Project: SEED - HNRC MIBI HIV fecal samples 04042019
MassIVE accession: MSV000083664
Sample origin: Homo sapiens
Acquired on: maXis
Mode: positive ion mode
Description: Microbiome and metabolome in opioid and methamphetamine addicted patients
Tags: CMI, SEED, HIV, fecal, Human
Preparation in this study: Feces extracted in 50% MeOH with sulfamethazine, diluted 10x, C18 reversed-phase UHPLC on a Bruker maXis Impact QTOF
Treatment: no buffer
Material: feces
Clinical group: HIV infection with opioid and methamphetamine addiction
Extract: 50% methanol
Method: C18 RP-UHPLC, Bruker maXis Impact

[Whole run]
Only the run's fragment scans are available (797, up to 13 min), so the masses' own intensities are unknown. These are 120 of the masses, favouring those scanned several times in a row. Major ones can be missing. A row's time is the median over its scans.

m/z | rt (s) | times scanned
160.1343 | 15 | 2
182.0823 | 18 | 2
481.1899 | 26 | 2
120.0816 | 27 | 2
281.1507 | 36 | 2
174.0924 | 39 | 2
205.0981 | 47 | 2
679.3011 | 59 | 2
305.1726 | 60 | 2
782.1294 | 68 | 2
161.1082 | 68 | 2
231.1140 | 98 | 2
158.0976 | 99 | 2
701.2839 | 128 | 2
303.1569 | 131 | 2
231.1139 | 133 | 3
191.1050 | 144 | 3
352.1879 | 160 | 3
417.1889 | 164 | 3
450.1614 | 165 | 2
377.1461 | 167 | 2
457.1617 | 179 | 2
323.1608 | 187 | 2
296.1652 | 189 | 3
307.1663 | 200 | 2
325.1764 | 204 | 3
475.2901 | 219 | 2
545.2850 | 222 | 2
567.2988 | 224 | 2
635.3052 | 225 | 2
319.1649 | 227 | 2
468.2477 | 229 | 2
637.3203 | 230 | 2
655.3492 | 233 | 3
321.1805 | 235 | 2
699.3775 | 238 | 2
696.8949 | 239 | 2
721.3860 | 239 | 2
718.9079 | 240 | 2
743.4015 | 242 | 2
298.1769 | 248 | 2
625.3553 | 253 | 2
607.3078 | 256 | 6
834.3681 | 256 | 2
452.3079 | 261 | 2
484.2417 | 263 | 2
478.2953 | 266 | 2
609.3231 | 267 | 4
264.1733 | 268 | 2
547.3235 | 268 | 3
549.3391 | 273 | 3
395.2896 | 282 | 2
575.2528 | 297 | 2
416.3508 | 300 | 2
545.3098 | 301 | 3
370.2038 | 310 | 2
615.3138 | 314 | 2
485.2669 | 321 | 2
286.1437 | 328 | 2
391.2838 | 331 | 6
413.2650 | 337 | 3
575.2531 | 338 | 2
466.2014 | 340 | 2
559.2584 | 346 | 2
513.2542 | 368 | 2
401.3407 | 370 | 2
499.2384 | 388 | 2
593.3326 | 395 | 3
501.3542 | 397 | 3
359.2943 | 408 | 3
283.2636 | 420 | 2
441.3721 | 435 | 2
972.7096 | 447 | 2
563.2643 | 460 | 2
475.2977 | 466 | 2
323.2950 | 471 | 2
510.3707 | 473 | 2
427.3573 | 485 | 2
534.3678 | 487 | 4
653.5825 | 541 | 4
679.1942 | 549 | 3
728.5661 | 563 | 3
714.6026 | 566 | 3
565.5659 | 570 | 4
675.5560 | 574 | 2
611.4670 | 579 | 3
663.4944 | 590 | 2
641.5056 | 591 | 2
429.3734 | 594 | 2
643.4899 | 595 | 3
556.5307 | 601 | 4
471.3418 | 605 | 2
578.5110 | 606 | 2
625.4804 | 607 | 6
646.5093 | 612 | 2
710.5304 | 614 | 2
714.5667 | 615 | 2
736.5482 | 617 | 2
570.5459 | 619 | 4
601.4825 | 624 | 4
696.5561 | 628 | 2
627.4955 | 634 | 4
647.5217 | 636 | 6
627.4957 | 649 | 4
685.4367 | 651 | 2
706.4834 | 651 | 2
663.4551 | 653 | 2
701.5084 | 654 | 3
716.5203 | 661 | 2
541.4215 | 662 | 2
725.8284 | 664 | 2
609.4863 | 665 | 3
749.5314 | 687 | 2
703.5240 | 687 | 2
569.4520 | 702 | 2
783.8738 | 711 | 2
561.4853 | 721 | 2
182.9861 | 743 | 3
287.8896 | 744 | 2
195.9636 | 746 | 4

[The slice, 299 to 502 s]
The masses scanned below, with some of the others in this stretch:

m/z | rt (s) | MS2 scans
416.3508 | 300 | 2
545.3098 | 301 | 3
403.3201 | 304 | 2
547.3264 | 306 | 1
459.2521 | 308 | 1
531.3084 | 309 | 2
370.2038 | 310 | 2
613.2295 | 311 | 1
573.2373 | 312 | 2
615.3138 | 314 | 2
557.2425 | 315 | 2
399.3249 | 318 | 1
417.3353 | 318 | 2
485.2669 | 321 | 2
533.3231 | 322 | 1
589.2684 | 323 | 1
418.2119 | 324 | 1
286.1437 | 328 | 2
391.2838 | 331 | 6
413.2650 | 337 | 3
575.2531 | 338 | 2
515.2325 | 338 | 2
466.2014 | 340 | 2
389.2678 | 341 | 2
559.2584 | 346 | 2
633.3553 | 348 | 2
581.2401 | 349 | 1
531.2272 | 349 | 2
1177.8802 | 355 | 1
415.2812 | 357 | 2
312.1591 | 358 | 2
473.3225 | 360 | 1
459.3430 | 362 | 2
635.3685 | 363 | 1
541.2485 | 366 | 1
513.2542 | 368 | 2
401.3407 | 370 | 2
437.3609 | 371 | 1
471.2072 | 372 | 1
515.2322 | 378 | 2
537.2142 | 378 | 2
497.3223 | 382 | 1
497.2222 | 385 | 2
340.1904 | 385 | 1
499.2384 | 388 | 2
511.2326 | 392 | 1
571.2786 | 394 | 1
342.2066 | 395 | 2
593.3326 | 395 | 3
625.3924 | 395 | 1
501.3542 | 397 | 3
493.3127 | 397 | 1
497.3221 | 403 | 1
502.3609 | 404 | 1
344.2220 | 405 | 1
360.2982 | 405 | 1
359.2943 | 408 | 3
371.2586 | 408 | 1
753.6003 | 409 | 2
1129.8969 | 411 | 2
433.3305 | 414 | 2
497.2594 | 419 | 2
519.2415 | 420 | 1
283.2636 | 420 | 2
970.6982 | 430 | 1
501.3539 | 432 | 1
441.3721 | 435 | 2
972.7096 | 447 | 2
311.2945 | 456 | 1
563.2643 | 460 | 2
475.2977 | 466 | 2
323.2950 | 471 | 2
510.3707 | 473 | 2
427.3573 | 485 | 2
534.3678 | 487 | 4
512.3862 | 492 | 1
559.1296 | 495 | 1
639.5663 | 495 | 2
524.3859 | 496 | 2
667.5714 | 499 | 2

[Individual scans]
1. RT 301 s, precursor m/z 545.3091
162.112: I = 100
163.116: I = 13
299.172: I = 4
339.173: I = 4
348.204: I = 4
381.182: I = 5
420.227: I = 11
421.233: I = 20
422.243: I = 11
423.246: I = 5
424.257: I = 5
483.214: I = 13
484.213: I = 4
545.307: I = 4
Tentative composition C32H41N4O4+. This scan alone may not settle the call. Confidence 0.80.
Peak formulas, by exact mass:
162.112: C7H16NO3+
420.227: C25H30N3O3+
421.233: C29H29N2O+
422.243: C25H32N3O3+
424.257: C25H34N3O3+
545.307: C32H41N4O4+ (precursor)

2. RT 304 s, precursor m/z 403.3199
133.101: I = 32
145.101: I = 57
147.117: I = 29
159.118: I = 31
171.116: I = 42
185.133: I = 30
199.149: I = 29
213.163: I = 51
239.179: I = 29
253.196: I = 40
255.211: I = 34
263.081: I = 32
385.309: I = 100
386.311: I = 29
Ion C26H43O3+, likely [M+H-2H2O]+ of C26H46O5; structure open. Confidence 0.90.
Chance of each structure for C26H46O5 [M+H-2H2O]+:
CC(CCC(O)CCO)C1CCC2C3C(O)CC4CC(O)CCC4(C)C3CC(O)C12C, p=0.20
CC(CC(O)CCCO)C1CCC2C3C(O)CC4CC(O)CCC4(C)C3CC(O)C12C, p=0.10
CC(CCCC(O)CO)C1CCC2C3C(O)CC4CC(O)CCC4(C)C3CC(O)C12C (in silico), p=0.07
CC(O)C(O)CCC(C)C1CCC2C3C(O)CC4CC(O)CCC4(C)C3CC(O)C12C, p=0.07
something else, p=0.56
Peak formulas, by exact mass:
133.101: C10H13+
145.101: C11H13+
147.117: C11H15+
159.118: C12H15+
171.116: C13H15+
185.133: C14H17+
199.149: C15H19+
213.163: C16H21+
255.211: C19H27+
385.309: C26H41O2+ (loss of H2O)

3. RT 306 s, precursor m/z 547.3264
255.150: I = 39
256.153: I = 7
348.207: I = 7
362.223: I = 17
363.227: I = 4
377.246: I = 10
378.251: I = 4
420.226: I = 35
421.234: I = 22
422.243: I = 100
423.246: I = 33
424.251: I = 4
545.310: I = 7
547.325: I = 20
Tentative composition C32H43N4O4+. Confidence 0.70.
Peak formulas, by exact mass:
255.150: C16H19N2O+
348.207: C22H26N3O+
362.223: C23H28N3O+
420.226: C25H30N3O3+
421.234: C27H33O4+
422.243: C25H32N3O3+
547.325: C32H43N4O4+ (precursor)

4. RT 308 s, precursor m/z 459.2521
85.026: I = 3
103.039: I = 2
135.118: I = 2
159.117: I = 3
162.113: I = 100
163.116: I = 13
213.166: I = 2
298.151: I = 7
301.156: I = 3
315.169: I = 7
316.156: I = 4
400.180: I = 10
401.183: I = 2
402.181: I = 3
Losses from the precursor: C3H9N to 400.180. Tentative formulas, best first: C22H39N2O6S+ 0.11. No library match.

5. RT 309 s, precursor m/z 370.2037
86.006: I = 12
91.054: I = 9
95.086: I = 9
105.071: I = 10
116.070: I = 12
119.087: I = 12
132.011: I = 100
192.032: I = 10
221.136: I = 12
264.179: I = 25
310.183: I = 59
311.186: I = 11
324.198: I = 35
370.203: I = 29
Ion C19H32NO4S+, likely [M+H]+ of C19H31NO4S; structure open. Confidence 0.86.
Peak formulas, by exact mass:
86.006: C3H4NS+
91.054: C7H7+
95.086: C7H11+
105.071: C8H9+
116.070: C5H10NO2+
119.087: C9H11+
132.011: C4H6NO2S+
264.179: C16H26NS+
310.183: C17H28NO2S+ (loss of C2H4O2)
324.198: C18H30NO2S+ (loss of CH2O2)
370.203: C19H32NO4S+ (precursor)

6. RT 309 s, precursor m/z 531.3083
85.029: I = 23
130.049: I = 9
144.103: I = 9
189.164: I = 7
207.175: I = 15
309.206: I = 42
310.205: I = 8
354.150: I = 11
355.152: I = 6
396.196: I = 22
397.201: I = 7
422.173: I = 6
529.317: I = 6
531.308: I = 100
Tentative composition C26H47N2O7S+. Another ion of the same compound would help confirm this. Confidence 0.68.
Peak formulas, by exact mass:
85.029: C4H5O2+
130.049: C5H8NO3+
144.103: C7H14NO2+
189.164: C14H21+
207.175: C14H23O+
531.308: C26H47N2O7S+ (precursor)

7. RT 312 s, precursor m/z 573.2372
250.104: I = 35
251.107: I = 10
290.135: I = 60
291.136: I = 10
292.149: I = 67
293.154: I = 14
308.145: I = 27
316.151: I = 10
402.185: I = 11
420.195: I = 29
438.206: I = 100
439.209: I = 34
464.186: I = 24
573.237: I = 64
Ion C33H34FN2O6+, likely [M+H]+ of C33H33FN2O6; structure open. Confidence 0.94.
Peak formulas, by exact mass:
250.104: C17H13FN+
290.135: C20H17FN+
292.149: C20H19FN+
316.151: C22H19FN+
573.237: C33H34FN2O6+ (precursor)

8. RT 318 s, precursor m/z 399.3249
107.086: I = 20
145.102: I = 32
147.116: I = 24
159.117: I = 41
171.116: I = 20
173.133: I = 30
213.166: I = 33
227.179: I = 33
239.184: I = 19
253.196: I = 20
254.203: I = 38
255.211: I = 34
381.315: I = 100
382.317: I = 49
Composition C27H43O2+; not identified further. Confidence 1.00.
Peak formulas, by exact mass:
107.086: C8H11+
145.102: C11H13+
147.116: C11H15+
159.117: C12H15+
171.116: C13H15+
173.133: C13H17+
213.166: C16H21+
227.179: C17H23+
253.196: C19H25+
255.211: C19H27+
381.315: C27H41O+ (loss of H2O)

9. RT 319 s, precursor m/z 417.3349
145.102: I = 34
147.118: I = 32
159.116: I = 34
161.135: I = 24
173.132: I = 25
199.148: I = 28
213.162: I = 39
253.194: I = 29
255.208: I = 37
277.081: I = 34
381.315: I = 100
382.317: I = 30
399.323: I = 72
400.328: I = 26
Composition C27H45O3+; not identified further. Confidence 1.00. Likely class: Steroids and steroid derivatives.
Chance of each structure:
5beta-Bufol, CC(CCCC(C)(O)CO)C1CCC2C3C(O)CC4CC(O)CCC4(C)C3CC(O)C12C as [M+H-2H2O]+, p=0.06
Secalciferol, C=C1CCC(O)CC1=CC=C1CCCC2(C)C1CCC2C(C)CCC(O)C(C)(C)O as [M+H]+, p=0.06
something else, p=0.88
Peak formulas, by exact mass:
145.102: C11H13+
147.118: C11H15+
159.116: C12H15+
173.132: C13H17+
199.148: C15H19+
213.162: C16H21+
381.315: C27H41O+ (loss of 2 H2O)
399.323: C27H43O2+ (loss of H2O)

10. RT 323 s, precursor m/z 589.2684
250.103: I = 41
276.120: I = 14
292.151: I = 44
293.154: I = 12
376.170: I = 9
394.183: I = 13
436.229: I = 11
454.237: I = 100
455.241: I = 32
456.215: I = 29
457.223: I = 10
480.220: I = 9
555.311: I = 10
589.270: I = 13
Ion C34H38FN2O6+, likely [M+H]+ of C34H37FN2O6; structure open. Confidence 0.94.
Chance of each structure for C34H37FN2O6 [M+H]+:
COC(=O)CC(O)CC(O)CCn1c(-c2ccc(F)cc2)c(-c2ccccc2)c(C(=O)Nc2ccc(O)cc2)c1C(C)C (in silico), p=0.06
COC(=O)CC(O)CC(O)CCn1c(-c2ccc(F)cc2)c(-c2ccccc2)c(C(=O)Nc2ccccc2O)c1C(C)C (in silico), p=0.06
something else, p=0.88
Peak formulas, by exact mass:
250.103: C17H13FN+
276.120: C19H15FN+
292.151: C20H19FN+
589.270: C34H38FN2O6+ (precursor)

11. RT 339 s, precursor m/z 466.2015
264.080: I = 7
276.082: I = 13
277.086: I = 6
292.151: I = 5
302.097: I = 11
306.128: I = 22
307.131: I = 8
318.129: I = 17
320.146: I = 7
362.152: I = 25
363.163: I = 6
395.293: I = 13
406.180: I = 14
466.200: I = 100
Ion C27H29FNO5+, likely [M+H]+ of C27H28FNO5; structure open. Confidence 0.89.
Chance of each structure:
CC(C)c1c(C(=O)O)c(-c2ccccc2)c(-c2ccc(F)cc2)n1CCC1CC(O)CC(=O)O1 as [M+H]+, p=0.08
CC(C)n1c(CCC2CC(O)CC(=O)O2)c(-c2ccc(F)cc2)c(-c2ccccc2)c1C(=O)O as [M+H]+, p=0.07
CC(C)c1c2c(c(-c3ccc(F)cc3)n1CCC(O)CC(O)CC(=O)O)-c1ccccc1C2=O as [M+H]+ (in silico), p=0.07
CC(C)c1c(C(=O)O)c(-c2ccccc2)c(-c2ccc(F)cc2)n1CCC(O)CC(O)CC(=O)O as [M+H-H2O]+, p=0.04
something else, p=0.74
Peak formulas, by exact mass:
276.082: C18H11FNO+
292.151: C20H19FN+
302.097: C20H13FNO+
306.128: C20H17FNO+
320.146: C21H19FNO+
406.180: C25H25FNO3+ (loss of C2H4O2)
466.200: C27H29FNO5+ (precursor)

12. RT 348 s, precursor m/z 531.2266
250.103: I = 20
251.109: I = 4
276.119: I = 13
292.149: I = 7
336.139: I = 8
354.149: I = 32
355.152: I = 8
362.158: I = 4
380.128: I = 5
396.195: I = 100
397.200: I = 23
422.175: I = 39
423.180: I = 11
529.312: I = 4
Tentative composition C31H32FN2O5+. Confidence 0.58.
Peak formulas, by exact mass:
250.103: C17H13FN+
276.119: C19H15FN+
292.149: C20H19FN+

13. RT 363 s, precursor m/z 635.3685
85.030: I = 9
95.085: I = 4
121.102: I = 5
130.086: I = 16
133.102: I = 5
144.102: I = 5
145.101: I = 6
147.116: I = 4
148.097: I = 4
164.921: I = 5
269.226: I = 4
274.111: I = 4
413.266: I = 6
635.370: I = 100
Small ions: 148.097 C6H14NO3+, 133.102 C10H13+, 121.102 C9H13+, 85.030 C4H5O2+. Formula: undetermined. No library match.

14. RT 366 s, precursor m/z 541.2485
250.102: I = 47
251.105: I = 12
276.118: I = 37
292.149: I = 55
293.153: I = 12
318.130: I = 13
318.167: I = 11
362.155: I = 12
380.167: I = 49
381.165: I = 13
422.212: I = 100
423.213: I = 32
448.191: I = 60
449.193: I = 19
Composition C33H34FN2O4+; not identified further. Confidence 1.00. Likely class: Pyrroles.
Peak formulas, by exact mass:
250.102: C17H13FN+
276.118: C19H15FN+
292.149: C20H19FN+
318.167: C22H21FN+

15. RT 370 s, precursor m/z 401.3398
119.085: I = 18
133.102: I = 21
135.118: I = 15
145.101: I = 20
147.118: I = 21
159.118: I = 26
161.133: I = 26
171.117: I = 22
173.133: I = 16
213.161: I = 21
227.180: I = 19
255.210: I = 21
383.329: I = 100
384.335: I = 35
Composition C27H45O2+; not identified further. Possibly formed in the source. Confidence 1.00.
Peak formulas, by exact mass:
119.085: C9H11+
133.102: C10H13+
135.118: C10H15+
145.101: C11H13+
147.118: C11H15+
159.118: C12H15+
161.133: C12H17+
171.117: C13H15+
173.133: C13H17+
227.180: C17H23+
255.210: C19H27+
383.329: C27H43O+ (loss of H2O)

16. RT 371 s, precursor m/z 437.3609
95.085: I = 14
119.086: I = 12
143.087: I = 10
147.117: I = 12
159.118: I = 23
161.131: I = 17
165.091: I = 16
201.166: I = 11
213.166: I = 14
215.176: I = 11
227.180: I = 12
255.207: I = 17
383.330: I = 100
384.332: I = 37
Likely 5beta-cholestane-3alpha,7alpha,12alpha,26-tetrol, CC(CO)CCCC(C)C1CCC2C3C(O)CC4CC(O)CCC4(C)C3CC(O)C12C or a close isomer (C27H48O4, [M+H]+). Confidence 0.90.
Peak formulas, by exact mass:
95.085: C7H11+
119.086: C9H11+
143.087: C11H11+
147.117: C11H15+
159.118: C12H15+
161.131: C12H17+
165.091: C10H13O2+
201.166: C15H21+
213.166: C16H21+
227.180: C17H23+
383.330: C27H43O+ (loss of 3 H2O)

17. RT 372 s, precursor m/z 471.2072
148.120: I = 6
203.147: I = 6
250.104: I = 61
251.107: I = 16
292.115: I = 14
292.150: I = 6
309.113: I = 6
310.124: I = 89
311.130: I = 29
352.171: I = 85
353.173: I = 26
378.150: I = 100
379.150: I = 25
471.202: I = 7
Ion C29H28FN2O3+, likely [M+H]+ of C29H27FN2O3; structure open. Confidence 0.98.
Chance of each structure for C29H27FN2O3 [M+H]+:
CC(C)c1c(C(=O)Nc2ccccc2)c(-c2ccccc2)c(-c2ccc(F)cc2)n1CCC(=O)O (in silico), p=0.18
something else, p=0.82
Peak formulas, by exact mass:
250.104: C17H13FN+
292.150: C20H19FN+

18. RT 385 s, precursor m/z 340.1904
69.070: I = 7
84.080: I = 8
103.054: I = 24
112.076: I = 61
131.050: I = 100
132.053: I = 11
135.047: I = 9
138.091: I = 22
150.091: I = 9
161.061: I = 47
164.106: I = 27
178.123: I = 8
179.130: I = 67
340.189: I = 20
Composition C21H26NO3+; not identified further. Confidence 0.99.
Peak formulas, by exact mass:
69.070: C5H9+
84.080: C5H10N+
103.054: C8H7+
112.076: C6H10NO+
131.050: C9H7O+
138.091: C8H12NO+
150.091: C9H12NO+
161.061: C10H9O2+
164.106: C10H14NO+
178.123: C11H16NO+
340.189: C21H26NO3+ (precursor)

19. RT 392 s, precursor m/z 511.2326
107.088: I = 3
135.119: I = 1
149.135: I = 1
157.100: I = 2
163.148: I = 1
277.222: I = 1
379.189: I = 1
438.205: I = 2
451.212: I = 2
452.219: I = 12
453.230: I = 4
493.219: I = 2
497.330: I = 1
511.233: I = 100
Losses from the precursor: H2O to 493.219, C2H4O2 to 451.212, C5H8O4 to 379.189. Small ions: 149.135 C11H17+. Tentative formulas, best first: C28H30F3N4O2+ 0.48; C23H36N4O7P+ 0.15. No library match.

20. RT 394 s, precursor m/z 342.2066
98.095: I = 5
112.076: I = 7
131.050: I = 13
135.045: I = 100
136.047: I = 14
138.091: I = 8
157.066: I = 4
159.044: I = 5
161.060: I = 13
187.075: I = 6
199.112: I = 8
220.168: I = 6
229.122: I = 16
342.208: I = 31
[M+H]+, C21H27NO3, C1CCCCN1C(=O)C=CCCCCC=Cc1ccc2c(c1)OCO2, Pipernonaline [level 2].
Peak formulas, by exact mass:
98.095: C6H12N+
112.076: C6H10NO+ (piece *C(=O)N1CCCCC1)
131.050: C9H7O+
135.045: C8H7O2+
138.091: C8H12NO+ (piece *C=CC(=O)N1CCCCC1)
157.066: C11H9O+
159.044: C10H7O2+
161.060: C10H9O2+ (piece *CC=Cc1ccc2c(c1)OCO2)
187.075: C12H11O2+
199.112: C14H15O+
220.168: C14H22NO+ (piece *C=CCCCCC=CC(=O)N1CCCCC1)
229.122: C15H17O2+ (piece *C=CCCCCC=Cc1ccc2c(c1)OCO2)
342.208: C21H28NO3+ (precursor)

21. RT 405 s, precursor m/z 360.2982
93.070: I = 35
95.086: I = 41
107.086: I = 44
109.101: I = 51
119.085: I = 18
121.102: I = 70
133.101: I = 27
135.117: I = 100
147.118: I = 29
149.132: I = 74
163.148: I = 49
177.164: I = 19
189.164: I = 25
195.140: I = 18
Tentative composition C24H39O2+. The selected precursor is its M+1 isotope peak. Confidence 0.59.

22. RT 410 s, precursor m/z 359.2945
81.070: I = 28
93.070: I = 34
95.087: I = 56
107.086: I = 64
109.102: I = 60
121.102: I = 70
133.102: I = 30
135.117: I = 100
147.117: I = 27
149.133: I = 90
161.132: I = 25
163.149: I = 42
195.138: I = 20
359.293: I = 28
Composition C24H39O2+; not identified further. Confidence 1.00. Likely class: Steroids and steroid derivatives.
Peak formulas, by exact mass:
81.070: C6H9+
93.070: C7H9+
95.087: C7H11+
107.086: C8H11+
109.102: C8H13+
121.102: C9H13+
133.102: C10H13+
135.117: C10H15+
147.117: C11H15+
149.133: C11H17+
161.132: C12H17+
163.149: C12H19+
195.138: C12H19O2+
359.293: C24H39O2+ (precursor)

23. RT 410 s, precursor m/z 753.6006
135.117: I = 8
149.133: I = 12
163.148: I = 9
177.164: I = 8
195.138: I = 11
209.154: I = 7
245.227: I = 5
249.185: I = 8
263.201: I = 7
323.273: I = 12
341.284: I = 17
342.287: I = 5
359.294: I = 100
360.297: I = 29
Composition C48H81O6+; not identified further. Confidence 1.00. Likely class: Steroids and steroid derivatives.
Peak formulas, by exact mass:
135.117: C10H15+
149.133: C11H17+
163.148: C12H19+
177.164: C13H21+
195.138: C12H19O2+
209.154: C13H21O2+
245.227: C18H29+
249.185: C16H25O2+
263.201: C17H27O2+
323.273: C24H35+
341.284: C24H37O+
359.294: C24H39O2+

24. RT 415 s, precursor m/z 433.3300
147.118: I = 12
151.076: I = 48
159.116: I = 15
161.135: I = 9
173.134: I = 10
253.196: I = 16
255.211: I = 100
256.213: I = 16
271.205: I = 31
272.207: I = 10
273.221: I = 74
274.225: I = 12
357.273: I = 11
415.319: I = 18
Ion C27H45O4+, likely [M+H]+ of C27H44O4; structure open. Confidence 0.93.
Peak formulas, by exact mass:
147.118: C11H15+
151.076: C9H11O2+
159.116: C12H15+
161.135: C12H17+
173.134: C13H17+
255.211: C19H27+
271.205: C19H27O+
273.221: C19H29O+
415.319: C27H43O3+ (loss of H2O)

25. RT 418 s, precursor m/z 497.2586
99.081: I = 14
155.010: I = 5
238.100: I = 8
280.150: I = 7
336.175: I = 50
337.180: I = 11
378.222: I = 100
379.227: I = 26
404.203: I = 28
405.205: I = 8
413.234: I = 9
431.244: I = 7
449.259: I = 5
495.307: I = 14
Tentative composition C32H34FN2O2+. Confidence 0.59.
Chance of each structure for C32H33FN2O2 [M+H]+:
C=CCC(O)CCn1c(-c2ccc(F)cc2)c(-c2ccccc2)c(C(=O)Nc2ccccc2)c1C(C)C, p=0.34
something else, p=0.66
Peak formulas, by exact mass:
99.081: C6H11O+
280.150: C19H19FN+
431.244: C31H31N2+ (loss of CH3FO2)

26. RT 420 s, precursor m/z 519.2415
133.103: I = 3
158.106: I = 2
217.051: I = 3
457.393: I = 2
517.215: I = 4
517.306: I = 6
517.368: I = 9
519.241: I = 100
Tentative composition C32H33FN2NaO2+. Another ion of the same compound would help confirm this.

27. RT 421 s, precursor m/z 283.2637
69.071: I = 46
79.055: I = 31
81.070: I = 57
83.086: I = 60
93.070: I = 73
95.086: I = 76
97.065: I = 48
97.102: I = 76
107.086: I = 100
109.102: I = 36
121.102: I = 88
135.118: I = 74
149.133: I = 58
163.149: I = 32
Composition C18H35O2+; not identified further. Confidence 1.00.
Peak formulas, by exact mass:
69.071: C5H9+
79.055: C6H7+
81.070: C6H9+
83.086: C6H11+
93.070: C7H9+
95.086: C7H11+
97.065: C6H9O+
97.102: C7H13+
107.086: C8H11+
109.102: C8H13+
121.102: C9H13+
135.118: C10H15+
149.133: C11H17+

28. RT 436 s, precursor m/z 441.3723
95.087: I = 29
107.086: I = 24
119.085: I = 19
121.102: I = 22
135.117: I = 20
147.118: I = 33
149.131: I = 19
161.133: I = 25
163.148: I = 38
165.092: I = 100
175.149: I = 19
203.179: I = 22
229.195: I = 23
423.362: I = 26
Ion C30H49O2+, likely [M+H]+ of C30H48O2; structure open. Confidence 0.81.
Chance of each structure for C30H48O2 [M+H]+:
Soyaspongenol C, CC1(C)C=CC2(C)CCC3(C)C(=CCC4C5(C)CCC(O)C(C)(CO)C5CCC43C)C2C1, p=0.45
allobetulone, CC1(C)CCC23CCC4(C)C(CCC5C6(C)CCC(=O)C(C)(C)C6CCC54C)C2C1OC3, p=0.10
betulone, C=C(C)C1CCC2(CO)CCC3(C)C(CCC4C5(C)CCC(=O)C(C)(C)C5CCC43C)C12, p=0.09
Mupinensisone, CC1(CO)CCC2(C)CCC3(C)C(=CCC4C5(C)CCC(=O)C(C)(C)C5CCC43C)C2C1, p=0.03
30-Hydroxylup-20(29)-en-3-one, C=C(CO)C1CCC2(C)CCC3(C)C(CCC4C5(C)CCC(=O)C(C)(C)C5CCC43C)C12, p=0.03
something else, p=0.30
Peak formulas, by exact mass:
95.087: C7H11+
107.086: C8H11+
119.085: C9H11+
121.102: C9H13+
135.117: C10H15+
147.118: C11H15+
149.131: C11H17+
161.133: C12H17+
163.148: C12H19+
165.092: C10H13O2+
175.149: C13H19+
203.179: C15H23+
229.195: C17H25+
423.362: C30H47O+ (loss of H2O)

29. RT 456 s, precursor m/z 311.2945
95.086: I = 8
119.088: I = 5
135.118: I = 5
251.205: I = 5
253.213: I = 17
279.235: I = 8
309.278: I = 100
Ion C20H39O2+, likely [M+H]+ of C20H38O2; structure open.

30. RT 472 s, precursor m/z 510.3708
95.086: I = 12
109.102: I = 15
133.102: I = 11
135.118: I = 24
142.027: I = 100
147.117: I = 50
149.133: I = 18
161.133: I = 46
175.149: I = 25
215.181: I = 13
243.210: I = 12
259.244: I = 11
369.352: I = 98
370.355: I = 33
C29H52NO4P, [M+H]+, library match (level 2). SMILES CC(C)CCCC(C)C1CCC2C3CC=C4CC(OP(=O)(O)OCCN)CCC4(C)C3CCC12C.
Peak formulas, by exact mass:
95.086: C7H11+
109.102: C8H13+
133.102: C10H13+
135.118: C10H15+
142.027: C2H9NO4P+
147.117: C11H15+
149.133: C11H17+
161.133: C12H17+
175.149: C13H19+
215.181: C16H23+
243.210: C18H27+
259.244: C19H31+
369.352: C27H45+ (piece *C1CCC2(C)C(=CCC3C2CCC2(C)C(C(C)CCCC(C)C)CCC32)C1)

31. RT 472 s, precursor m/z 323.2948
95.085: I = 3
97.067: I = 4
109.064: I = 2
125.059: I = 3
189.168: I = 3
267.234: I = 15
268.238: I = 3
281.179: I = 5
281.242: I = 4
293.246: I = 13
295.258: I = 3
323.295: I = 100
Losses from the precursor: C4H8 to 267.234. Small ions: 97.067 C6H9O+. Formula: undetermined. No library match.

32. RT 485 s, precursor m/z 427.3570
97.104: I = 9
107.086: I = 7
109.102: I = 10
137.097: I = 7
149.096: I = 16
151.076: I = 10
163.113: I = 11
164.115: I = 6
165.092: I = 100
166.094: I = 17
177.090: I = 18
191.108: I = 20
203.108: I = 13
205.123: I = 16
Composition C29H47O2+; not identified further. Confidence 0.94.
Chance of each structure for C29H46O2 [M+H]+:
CC(C)=CCCC(C)=CCCC(C)CCCC1(C)CCc2c(C)c(O)c(C)c(C)c2O1, p=0.48
something else, p=0.52
Peak formulas, by exact mass:
107.086: C8H11+
109.102: C8H13+
137.097: C9H13O+
149.096: C10H13O+
151.076: C9H11O2+
163.113: C11H15O+
165.092: C10H13O2+
177.090: C11H13O2+
191.108: C12H15O2+
203.108: C13H15O2+
205.123: C13H17O2+

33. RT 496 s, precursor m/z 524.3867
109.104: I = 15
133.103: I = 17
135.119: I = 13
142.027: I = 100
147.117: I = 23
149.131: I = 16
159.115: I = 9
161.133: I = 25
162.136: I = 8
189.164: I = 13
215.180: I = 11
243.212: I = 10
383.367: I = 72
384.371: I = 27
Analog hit: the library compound | CC(C)CCCC(C)C1CCC2C3CC=C4CC(OP(=O)(O)OCCN)CCC4(C)C3CCC12C | [M+H]+ | delta +14.0157 | +CH2. Likely C30H54NO4P, observed as [M+H]+. Likely change: one more CH2 (methylated form or homolog). The link is tentative.
Peak formulas, by exact mass:
133.103: C10H13+
142.027: C2H9NO4P+
147.117: C11H15+
149.131: C11H17+
161.133: C12H17+
189.164: C14H21+
215.180: C16H23+
243.212: C18H27+
383.367: C28H47+

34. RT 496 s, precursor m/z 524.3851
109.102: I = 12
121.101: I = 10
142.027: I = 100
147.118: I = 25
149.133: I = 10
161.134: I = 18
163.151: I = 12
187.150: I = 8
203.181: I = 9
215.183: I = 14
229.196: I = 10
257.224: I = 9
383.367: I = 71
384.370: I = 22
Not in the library, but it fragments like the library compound (CC(C)CCCC(C)C1CCC2C3CC=C4CC(OP(=O)(O)OCCN)CCC4(C)C3CCC12C) offset by +14.0157 = +CH2. So [M+H]+ of C30H54NO4P. Reads as one more CH2 (methylated form or homolog). Treat the relationship as a lead only.
Peak formulas, by exact mass:
109.102: C8H13+
121.101: C9H13+
147.118: C11H15+
149.133: C11H17+
161.134: C12H17+
187.150: C14H19+
203.181: C15H23+
229.196: C17H25+
383.367: C28H47+

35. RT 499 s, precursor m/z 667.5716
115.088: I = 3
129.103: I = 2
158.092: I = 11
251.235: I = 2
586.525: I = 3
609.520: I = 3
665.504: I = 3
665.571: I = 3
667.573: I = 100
Reads as inorganic or metal-containing ion. This scan alone may not settle the call. Confidence 0.78.

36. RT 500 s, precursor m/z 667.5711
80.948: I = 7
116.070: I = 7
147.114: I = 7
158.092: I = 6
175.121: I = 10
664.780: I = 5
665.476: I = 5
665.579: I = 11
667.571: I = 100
Reads as inorganic or metal-containing ion. This scan alone may not settle the call. Confidence 0.75.

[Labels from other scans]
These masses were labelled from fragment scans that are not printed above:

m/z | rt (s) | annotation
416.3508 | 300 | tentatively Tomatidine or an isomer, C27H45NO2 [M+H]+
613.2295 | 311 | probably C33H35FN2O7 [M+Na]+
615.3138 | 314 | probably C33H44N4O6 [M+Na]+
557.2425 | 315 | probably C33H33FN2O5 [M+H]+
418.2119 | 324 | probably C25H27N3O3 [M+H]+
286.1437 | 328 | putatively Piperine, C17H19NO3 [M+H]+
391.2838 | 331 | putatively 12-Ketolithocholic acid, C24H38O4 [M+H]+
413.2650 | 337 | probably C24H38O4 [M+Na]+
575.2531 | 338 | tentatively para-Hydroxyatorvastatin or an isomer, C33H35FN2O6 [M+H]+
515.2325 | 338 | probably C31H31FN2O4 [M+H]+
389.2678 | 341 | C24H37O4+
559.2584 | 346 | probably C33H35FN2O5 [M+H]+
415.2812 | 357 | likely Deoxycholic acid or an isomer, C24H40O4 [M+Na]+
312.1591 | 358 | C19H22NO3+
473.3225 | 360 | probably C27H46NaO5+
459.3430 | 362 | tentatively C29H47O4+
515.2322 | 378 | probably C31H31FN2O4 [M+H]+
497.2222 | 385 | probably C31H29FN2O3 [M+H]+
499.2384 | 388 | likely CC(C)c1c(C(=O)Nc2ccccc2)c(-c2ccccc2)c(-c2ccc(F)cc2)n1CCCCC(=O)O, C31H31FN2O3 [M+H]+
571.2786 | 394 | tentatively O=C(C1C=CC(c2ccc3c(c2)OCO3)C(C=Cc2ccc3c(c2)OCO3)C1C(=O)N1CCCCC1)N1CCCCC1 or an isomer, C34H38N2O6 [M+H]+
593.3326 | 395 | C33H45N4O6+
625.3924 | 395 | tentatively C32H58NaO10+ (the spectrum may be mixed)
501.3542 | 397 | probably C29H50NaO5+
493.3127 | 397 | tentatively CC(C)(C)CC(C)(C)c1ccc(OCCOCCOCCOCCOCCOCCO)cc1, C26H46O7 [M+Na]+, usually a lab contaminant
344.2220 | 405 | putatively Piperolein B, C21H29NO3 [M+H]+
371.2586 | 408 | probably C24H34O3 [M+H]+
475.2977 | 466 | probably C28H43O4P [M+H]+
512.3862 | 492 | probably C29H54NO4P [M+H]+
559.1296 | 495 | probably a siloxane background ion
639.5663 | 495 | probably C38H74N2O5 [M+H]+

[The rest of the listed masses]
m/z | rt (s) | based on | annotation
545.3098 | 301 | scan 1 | tentatively C32H41N4O4+
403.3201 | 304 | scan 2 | probably C26H46O5 [M+H-2H2O]+
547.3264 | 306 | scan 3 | tentatively C32H43N4O4+
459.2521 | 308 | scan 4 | unknown
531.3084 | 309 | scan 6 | tentatively C26H47N2O7S+
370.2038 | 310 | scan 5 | probably C19H31NO4S [M+H]+
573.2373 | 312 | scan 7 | probably C33H33FN2O6 [M+H]+
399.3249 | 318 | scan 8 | C27H43O2+
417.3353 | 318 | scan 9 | C27H45O3+
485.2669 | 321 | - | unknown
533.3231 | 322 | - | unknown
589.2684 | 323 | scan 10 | probably C34H37FN2O6 [M+H]+
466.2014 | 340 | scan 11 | probably C27H28FNO5 [M+H]+
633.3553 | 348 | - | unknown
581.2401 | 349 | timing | probably [M+Na]+ of the molecule that gives 559.2584 (C33H35FN2O5)
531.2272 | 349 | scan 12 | tentatively C31H32FN2O5+
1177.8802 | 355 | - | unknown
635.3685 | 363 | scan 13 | unknown
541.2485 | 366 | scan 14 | C33H34FN2O4+
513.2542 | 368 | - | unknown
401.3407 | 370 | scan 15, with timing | probably [M+H-2H2O]+ of the molecule that gives 437.3609 (C27H48O4)
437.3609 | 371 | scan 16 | likely 5beta-cholestane-3alpha,7alpha,12alpha,26-tetrol or an isomer, C27H48O4 [M+H]+
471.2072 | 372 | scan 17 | probably C29H27FN2O3 [M+H]+
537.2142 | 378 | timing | probably [M+Na]+ of the molecule that gives 515.2322 (C31H31FN2O4)
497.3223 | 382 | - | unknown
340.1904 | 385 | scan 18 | C21H26NO3+
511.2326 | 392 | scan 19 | unknown
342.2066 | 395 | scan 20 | putatively Pipernonaline, C21H27NO3 [M+H]+
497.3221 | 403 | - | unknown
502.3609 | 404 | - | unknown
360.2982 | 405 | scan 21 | perhaps an isotope peak of C24H39O2+
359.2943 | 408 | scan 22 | C24H39O2+
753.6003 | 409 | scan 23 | C48H81O6+
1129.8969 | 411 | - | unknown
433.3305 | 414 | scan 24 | probably C27H44O4 [M+H]+
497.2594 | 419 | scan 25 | tentatively C32H34FN2O2+
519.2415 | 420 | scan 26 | tentatively C32H33FN2NaO2+
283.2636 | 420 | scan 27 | C18H35O2+
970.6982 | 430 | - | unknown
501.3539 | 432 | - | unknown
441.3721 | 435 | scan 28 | probably C30H48O2 [M+H]+
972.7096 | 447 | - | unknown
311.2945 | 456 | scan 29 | probably C20H38O2 [M+H]+
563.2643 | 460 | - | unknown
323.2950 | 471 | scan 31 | unknown
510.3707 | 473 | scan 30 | putatively CC(C)CCCC(C)C1CCC2C3CC=C4CC(OP(=O)(O)OCCN)CCC4(C)C3CCC12C, C29H52NO4P [M+H]+
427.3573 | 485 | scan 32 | C29H47O2+
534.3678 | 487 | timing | probably [M+Na]+ of the molecule that gives 512.3862 (C29H54NO4P)
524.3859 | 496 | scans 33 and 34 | probably C30H54NO4P [M+H]+
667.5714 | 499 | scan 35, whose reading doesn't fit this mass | unknown

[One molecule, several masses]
- At 346 s, 2 masses probably come from one molecule, C33H35FN2O5: 559.2584 [M+H]+ and 581.2401 [M+Na]+.
- At 371 s, 2 masses probably come from one molecule, likely 5beta-cholestane-3alpha,7alpha,12alpha,26-tetrol or an isomer (C27H48O4): 437.3609 [M+H]+ and 401.3407 [M+H-2H2O]+.
- At 378 s, 2 masses probably come from one molecule, C31H31FN2O4: 515.2322 [M+H]+ and 537.2142 [M+Na]+.
- At 492 s, 2 masses probably come from one molecule, C29H54NO4P: 512.3862 [M+H]+ and 534.3678 [M+Na]+.